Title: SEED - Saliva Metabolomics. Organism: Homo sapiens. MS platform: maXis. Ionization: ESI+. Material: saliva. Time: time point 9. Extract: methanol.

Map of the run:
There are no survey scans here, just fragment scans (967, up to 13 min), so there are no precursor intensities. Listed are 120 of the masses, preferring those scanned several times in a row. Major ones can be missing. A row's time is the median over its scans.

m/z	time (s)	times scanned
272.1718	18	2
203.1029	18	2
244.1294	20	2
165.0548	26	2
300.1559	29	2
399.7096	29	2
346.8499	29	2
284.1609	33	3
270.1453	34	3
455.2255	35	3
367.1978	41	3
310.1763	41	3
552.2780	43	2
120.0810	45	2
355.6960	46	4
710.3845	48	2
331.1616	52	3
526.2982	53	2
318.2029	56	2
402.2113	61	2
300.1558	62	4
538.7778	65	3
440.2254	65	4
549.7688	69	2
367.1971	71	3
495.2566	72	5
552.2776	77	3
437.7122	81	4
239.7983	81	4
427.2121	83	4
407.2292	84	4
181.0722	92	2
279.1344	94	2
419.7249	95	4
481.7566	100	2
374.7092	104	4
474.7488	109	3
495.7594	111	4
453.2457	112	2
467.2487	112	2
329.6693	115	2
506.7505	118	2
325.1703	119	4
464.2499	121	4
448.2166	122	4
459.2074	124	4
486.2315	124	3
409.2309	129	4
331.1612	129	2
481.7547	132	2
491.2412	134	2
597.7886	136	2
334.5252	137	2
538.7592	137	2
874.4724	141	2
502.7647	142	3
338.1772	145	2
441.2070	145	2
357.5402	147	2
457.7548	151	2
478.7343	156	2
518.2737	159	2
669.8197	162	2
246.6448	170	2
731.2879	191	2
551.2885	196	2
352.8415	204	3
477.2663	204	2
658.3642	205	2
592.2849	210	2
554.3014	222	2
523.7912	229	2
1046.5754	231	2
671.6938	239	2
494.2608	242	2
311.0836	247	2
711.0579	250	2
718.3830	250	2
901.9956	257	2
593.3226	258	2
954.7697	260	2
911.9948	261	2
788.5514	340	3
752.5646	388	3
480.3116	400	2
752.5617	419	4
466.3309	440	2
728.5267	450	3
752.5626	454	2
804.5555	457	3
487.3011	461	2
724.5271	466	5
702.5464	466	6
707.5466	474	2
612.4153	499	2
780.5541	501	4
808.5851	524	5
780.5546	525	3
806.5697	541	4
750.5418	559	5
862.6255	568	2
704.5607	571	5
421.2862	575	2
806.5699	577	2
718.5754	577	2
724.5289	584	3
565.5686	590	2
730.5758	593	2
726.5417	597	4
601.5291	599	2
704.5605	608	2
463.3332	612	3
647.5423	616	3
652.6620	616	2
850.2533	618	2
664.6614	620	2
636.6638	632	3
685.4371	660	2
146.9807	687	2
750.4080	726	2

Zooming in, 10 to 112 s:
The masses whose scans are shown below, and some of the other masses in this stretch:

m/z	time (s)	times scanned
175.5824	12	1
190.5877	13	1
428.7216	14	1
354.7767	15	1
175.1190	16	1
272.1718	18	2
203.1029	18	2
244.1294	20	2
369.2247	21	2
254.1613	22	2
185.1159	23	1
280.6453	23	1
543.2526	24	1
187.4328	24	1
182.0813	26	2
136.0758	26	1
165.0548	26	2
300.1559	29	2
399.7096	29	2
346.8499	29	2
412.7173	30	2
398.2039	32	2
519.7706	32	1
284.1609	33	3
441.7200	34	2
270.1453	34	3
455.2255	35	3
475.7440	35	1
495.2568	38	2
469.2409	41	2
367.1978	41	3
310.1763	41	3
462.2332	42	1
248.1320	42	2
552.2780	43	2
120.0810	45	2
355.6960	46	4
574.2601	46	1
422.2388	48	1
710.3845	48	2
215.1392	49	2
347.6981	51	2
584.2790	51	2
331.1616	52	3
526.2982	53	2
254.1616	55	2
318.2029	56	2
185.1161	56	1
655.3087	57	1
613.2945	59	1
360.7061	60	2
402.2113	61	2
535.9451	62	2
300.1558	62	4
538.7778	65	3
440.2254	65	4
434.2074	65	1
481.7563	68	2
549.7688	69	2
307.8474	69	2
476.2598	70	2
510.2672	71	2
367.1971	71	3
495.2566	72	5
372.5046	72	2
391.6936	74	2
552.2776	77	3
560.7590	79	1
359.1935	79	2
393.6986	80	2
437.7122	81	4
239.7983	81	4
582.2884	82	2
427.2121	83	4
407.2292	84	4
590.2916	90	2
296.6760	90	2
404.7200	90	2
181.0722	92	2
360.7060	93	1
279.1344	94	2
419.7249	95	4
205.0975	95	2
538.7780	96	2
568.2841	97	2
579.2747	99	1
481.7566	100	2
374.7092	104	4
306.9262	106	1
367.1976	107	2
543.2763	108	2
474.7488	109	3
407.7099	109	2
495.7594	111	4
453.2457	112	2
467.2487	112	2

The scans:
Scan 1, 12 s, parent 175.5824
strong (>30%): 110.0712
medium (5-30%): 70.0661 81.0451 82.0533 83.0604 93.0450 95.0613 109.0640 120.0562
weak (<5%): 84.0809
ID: No formula scored well. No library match.

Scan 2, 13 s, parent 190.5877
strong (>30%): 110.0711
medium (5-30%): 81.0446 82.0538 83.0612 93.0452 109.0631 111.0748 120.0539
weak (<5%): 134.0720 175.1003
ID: No formula scored well. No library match.

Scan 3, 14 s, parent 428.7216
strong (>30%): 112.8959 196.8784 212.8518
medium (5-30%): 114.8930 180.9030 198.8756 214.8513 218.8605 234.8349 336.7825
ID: Reads as inorganic or metal-containing ion. (p = 0.80)

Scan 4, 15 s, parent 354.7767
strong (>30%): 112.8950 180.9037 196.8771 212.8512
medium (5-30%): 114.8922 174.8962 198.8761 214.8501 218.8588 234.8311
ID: Reads as inorganic or metal-containing ion. (p = 0.80)

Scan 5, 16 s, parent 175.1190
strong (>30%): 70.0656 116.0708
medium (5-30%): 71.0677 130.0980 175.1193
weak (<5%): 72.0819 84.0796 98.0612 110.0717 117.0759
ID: Neutral losses: CH3NO to 130.0980. Assigned product ions: 130.0980 C5H12N3O+, 116.0708 C5H10NO2+, 110.0717 C5H8N3+, 70.0656 C4H8N+. [M+H]+ of C6H14N4O2, probably Arginine, NC(N)=NCCCC(N)C(=O)O. (p = 0.84). Class: Carboxylic acids and derivatives.
Structure candidates for C6H14N4O2 [M+H]+, most likely first:
- Arginine, NC(N)=NCCCC(N)C(=O)O, p=84%
- something else, p=16%

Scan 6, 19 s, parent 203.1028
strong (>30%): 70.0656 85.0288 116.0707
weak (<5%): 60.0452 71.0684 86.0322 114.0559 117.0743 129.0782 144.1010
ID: Assigned ions: 116.0707 C5H10NO2+, 85.0288 C4H5O2+, 70.0656 C4H8N+. Likely Ser-Pro, NC(CO)C(=O)N1CCCC1C(=O)O or a close isomer (C8H14N2O4, [M+H]+). (p = 0.77) Class: Carboxylic acids and derivatives.

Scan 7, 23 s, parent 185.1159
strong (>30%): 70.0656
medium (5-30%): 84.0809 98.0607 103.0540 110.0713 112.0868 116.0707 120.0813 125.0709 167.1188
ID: Low-mass fragments fit 116.0707 C5H10NO2+. No formula scored well. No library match.

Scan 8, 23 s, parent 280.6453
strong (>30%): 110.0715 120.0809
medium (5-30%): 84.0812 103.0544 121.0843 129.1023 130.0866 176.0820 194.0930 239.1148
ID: No formula scored well. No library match.

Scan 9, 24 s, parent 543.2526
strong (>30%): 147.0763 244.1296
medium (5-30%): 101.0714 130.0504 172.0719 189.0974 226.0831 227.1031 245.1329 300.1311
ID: Low-mass fragments fit 147.0763 C5H11N2O3+, 130.0504 C5H8NO3+, 101.0714 C4H9N2O+. Formula candidates: C20H39N4O13+, score 0.10. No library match.

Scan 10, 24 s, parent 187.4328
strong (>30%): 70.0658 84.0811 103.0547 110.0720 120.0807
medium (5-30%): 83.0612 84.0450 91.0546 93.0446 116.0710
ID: No formula scored well. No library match.

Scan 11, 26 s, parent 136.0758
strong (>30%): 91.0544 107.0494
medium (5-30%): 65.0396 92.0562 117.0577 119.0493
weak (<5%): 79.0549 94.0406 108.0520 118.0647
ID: Peaks explained: 119.0493 C8H7O+, 107.0494 C7H7O+, 91.0544 C7H7+, 65.0396 C5H5+. Composition C8H10NO+; not identified further. May be an in-source fragment. (p = 1.00)

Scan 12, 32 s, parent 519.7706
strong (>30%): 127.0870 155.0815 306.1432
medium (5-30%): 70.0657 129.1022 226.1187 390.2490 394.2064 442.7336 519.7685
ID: Low-mass fragments fit 70.0657 C4H8N+. No formula scored well. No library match.

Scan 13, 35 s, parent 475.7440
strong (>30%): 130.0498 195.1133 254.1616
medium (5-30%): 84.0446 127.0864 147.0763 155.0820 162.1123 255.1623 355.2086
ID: Low-mass fragments fit 147.0763 C5H11N2O3+, 84.0446 C4H6NO+. No formula scored well. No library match.

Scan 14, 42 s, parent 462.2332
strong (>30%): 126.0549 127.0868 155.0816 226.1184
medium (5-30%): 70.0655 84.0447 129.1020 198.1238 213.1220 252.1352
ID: Low-mass fragments fit 84.0447 C4H6NO+, 70.0655 C4H8N+. No formula scored well. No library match.

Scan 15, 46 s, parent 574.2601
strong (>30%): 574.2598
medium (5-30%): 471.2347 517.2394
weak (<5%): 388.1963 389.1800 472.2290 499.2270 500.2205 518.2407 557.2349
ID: Neutral losses: NH3 to 557.2349, C2H5NO2 to 499.2270. C24H37N7NaO8+; most likely C24H37N7O8 as [M+Na]+. No structure assigned. (p = 0.89) Class: Polypeptides. This ion alone may not settle the call.

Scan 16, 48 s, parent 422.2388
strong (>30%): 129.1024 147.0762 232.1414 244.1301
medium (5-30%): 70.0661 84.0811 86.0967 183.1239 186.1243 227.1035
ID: Low-mass fragments fit 147.0762 C5H11N2O3+, 86.0967 C5H12N+, 84.0811 C5H10N+, 70.0661 C4H8N+. No formula scored well. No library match.

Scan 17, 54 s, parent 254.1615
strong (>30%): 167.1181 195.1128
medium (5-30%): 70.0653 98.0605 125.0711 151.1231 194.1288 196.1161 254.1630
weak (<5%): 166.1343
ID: Peaks explained: 195.1128 C10H15N2O2+, 194.1288 C10H16N3O+, 167.1181 C9H15N2O+, 151.1231 C9H15N2+, 125.0711 C6H9N2O+, 98.0605 C5H8NO+. [M+H]+ of C11H19N5O2; a weak lead is Verpacamide A, NC(N)=NCCCC1NC(=O)C2CCCN2C1=O or something close to it. (p = 0.57) Class: Carboxylic acids and derivatives.

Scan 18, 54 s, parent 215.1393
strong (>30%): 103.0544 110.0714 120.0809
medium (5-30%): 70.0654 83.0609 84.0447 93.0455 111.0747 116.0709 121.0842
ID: Fragments: 120.0809 C8H10N+, 103.0544 C8H7+. Ion formula probably C10H19N2O3+. (p = 0.58) Class: Carboxylic acids and derivatives.

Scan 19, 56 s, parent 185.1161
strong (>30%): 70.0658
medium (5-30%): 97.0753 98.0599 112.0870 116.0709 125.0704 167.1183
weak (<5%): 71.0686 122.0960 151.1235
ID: Low-mass fragments fit 116.0709 C5H10NO2+. No formula scored well. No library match.

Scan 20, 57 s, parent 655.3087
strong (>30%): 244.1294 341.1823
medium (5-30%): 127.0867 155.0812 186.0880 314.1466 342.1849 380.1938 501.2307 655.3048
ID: No formula scored well. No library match.

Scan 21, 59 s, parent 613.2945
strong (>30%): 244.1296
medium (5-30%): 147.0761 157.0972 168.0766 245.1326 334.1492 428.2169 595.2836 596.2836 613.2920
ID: Neutral losses: H2O to 595.2836. Formula candidates: C34H40F3N2O5+, score 0.73; C24H45N4O14+, score 0.25. Top candidate: [M+H]+ of C34H39F3N2O5. Assuming C34H40F3N2O5+: peaks explained: 595.2836 C34H38F3N2O4+, 157.0972 C7H13N2O2+, 147.0761 C5H11N2O3+. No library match.

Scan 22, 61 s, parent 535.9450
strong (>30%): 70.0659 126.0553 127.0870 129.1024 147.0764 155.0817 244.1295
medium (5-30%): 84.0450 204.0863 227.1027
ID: Low-mass fragments fit 147.0764 C5H11N2O3+, 84.0450 C4H6NO+, 70.0659 C4H8N+. No formula scored well. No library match.

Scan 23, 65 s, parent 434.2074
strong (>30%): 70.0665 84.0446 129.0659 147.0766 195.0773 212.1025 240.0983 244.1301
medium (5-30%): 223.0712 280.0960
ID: Low-mass fragments fit 147.0766 C5H11N2O3+, 129.0659 C5H9N2O2+, 84.0446 C4H6NO+, 70.0665 C4H8N+. Formula candidates: C25H28N3O4+, score 0.21. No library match.

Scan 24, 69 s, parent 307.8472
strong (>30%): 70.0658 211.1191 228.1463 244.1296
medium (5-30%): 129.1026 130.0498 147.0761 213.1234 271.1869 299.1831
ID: Low-mass fragments fit 70.0658 C4H8N+. No formula scored well. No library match.

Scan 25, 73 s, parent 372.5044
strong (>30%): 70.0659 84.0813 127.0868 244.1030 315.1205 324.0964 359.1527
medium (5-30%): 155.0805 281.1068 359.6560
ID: Low-mass fragments fit 84.0813 C5H10N+, 70.0659 C4H8N+. No formula scored well. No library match.

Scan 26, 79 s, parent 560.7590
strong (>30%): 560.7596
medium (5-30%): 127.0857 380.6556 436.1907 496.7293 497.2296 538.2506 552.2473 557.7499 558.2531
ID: No formula scored well. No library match.

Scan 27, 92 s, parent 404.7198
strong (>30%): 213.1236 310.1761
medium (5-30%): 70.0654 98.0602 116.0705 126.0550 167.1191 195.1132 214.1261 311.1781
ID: Low-mass fragments fit 116.0705 C5H10NO2+, 70.0654 C4H8N+. No formula scored well. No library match.

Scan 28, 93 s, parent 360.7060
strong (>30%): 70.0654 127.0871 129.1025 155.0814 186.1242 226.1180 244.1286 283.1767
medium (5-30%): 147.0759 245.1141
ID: Low-mass fragments fit 147.0759 C5H11N2O3+, 70.0654 C4H8N+. No formula scored well. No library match.

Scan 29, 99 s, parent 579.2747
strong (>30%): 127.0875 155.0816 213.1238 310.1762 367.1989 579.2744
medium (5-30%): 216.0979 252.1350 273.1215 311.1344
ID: No formula scored well. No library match.

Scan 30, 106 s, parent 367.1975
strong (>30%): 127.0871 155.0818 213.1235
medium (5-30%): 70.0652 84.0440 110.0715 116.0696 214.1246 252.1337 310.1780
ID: Fragment formulas: 252.1337 C12H18N3O3+, 213.1235 C10H17N2O3+, 127.0871 C6H11N2O+, 110.0715 C5H8N3+, 84.0440 C4H6NO+, 70.0652 C4H8N+. [M+H]+ of C17H26N4O5; a weak lead is NCC(=O)N1CCCC1C(=O)N1CCCC1C(=O)N1CCCC1C(=O)O or something close to it. (p = 0.63) Class: Polypeptides.

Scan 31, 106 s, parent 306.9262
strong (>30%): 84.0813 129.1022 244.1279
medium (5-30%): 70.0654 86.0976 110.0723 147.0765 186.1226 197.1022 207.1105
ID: Low-mass fragments fit 86.0976 C5H12N+, 84.0813 C5H10N+, 70.0654 C4H8N+. No formula scored well. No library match.

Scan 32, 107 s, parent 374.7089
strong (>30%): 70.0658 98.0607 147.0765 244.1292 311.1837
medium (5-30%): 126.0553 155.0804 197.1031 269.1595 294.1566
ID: Low-mass fragments fit 147.0765 C5H11N2O3+, 70.0658 C4H8N+. No formula scored well. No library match.

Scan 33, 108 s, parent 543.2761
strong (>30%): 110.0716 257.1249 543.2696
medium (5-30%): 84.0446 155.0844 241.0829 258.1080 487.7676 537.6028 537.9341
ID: Low-mass fragments fit 84.0446 C4H6NO+. No formula scored well. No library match.

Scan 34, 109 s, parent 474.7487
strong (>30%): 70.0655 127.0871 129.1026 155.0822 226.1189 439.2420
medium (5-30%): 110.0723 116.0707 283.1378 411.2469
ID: Low-mass fragments fit 116.0707 C5H10NO2+, 70.0655 C4H8N+. No formula scored well. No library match.

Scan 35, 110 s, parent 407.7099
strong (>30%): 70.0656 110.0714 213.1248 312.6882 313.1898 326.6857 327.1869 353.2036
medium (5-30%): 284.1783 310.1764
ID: Low-mass fragments fit 70.0656 C4H8N+. No formula scored well. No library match.

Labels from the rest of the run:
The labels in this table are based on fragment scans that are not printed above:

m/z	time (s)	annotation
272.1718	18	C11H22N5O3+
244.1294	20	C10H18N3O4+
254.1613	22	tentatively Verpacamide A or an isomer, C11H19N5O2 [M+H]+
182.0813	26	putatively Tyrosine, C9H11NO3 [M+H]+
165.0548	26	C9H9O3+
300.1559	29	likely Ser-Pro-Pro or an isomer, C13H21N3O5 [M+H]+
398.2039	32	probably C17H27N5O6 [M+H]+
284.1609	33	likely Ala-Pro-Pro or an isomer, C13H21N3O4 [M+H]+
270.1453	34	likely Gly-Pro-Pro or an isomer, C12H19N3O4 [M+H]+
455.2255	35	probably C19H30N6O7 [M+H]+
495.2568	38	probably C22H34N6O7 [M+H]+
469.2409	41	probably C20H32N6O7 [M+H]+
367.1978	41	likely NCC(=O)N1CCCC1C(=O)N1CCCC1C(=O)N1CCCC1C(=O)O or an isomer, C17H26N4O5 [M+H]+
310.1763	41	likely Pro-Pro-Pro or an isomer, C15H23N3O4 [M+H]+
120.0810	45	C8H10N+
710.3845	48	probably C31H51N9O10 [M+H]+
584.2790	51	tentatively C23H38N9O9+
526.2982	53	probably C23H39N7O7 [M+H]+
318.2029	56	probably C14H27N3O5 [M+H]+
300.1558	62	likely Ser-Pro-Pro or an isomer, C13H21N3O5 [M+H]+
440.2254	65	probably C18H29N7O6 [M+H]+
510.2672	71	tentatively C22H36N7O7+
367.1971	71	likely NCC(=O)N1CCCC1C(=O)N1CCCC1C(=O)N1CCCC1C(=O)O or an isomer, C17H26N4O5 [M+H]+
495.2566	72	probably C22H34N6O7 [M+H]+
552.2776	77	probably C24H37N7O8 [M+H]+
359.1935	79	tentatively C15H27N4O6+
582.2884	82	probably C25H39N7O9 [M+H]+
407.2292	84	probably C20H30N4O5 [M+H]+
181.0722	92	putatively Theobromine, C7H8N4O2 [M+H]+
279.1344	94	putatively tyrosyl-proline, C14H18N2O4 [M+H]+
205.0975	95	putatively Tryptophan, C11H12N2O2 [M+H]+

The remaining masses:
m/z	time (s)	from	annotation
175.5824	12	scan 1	unassigned
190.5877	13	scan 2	unassigned
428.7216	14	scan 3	probably an inorganic or metal-containing ion
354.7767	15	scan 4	probably an inorganic or metal-containing ion
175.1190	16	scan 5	likely Arginine, C6H14N4O2 [M+H]+
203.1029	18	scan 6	likely Ser-Pro or an isomer, C8H14N2O4 [M+H]+
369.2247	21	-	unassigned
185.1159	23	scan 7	unassigned
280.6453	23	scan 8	unassigned
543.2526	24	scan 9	unassigned
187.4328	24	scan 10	unassigned
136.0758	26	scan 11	C8H10NO+
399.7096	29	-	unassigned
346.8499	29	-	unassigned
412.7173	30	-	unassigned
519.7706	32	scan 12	unassigned
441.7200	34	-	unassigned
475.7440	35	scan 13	unassigned
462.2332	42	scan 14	unassigned
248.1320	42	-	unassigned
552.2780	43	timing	probably [M+H]+ of the molecule that gives 574.2601 (C24H37N7O8)
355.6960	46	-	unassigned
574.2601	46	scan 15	probably C24H37N7O8 [M+Na]+
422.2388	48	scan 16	unassigned
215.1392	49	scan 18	tentatively C10H19N2O3+
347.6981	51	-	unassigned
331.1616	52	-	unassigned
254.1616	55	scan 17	tentatively Verpacamide A or an isomer, C11H19N5O2 [M+H]+
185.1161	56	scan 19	unassigned
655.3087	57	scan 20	unassigned
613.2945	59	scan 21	unassigned
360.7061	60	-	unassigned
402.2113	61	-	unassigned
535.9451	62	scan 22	unassigned
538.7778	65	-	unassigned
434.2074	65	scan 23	unassigned
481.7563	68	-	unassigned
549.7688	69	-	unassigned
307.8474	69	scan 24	unassigned
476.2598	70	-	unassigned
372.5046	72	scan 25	unassigned
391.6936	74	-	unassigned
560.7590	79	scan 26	unassigned
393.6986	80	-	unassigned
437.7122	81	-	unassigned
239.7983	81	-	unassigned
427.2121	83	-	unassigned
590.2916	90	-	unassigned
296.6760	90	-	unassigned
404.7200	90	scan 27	unassigned
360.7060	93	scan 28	unassigned
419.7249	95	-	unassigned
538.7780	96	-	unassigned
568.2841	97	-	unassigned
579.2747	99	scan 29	unassigned
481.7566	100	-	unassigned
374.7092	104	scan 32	unassigned
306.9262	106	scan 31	unassigned
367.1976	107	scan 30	tentatively NCC(=O)N1CCCC1C(=O)N1CCCC1C(=O)N1CCCC1C(=O)O or an isomer, C17H26N4O5 [M+H]+
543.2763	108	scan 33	unassigned
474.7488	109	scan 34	unassigned
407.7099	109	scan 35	unassigned
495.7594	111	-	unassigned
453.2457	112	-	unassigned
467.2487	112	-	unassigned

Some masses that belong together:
- At 46 s, 2 masses probably come from one molecule, C24H37N7O8: 574.2601 [M+Na]+ and 552.2780 [M+H]+.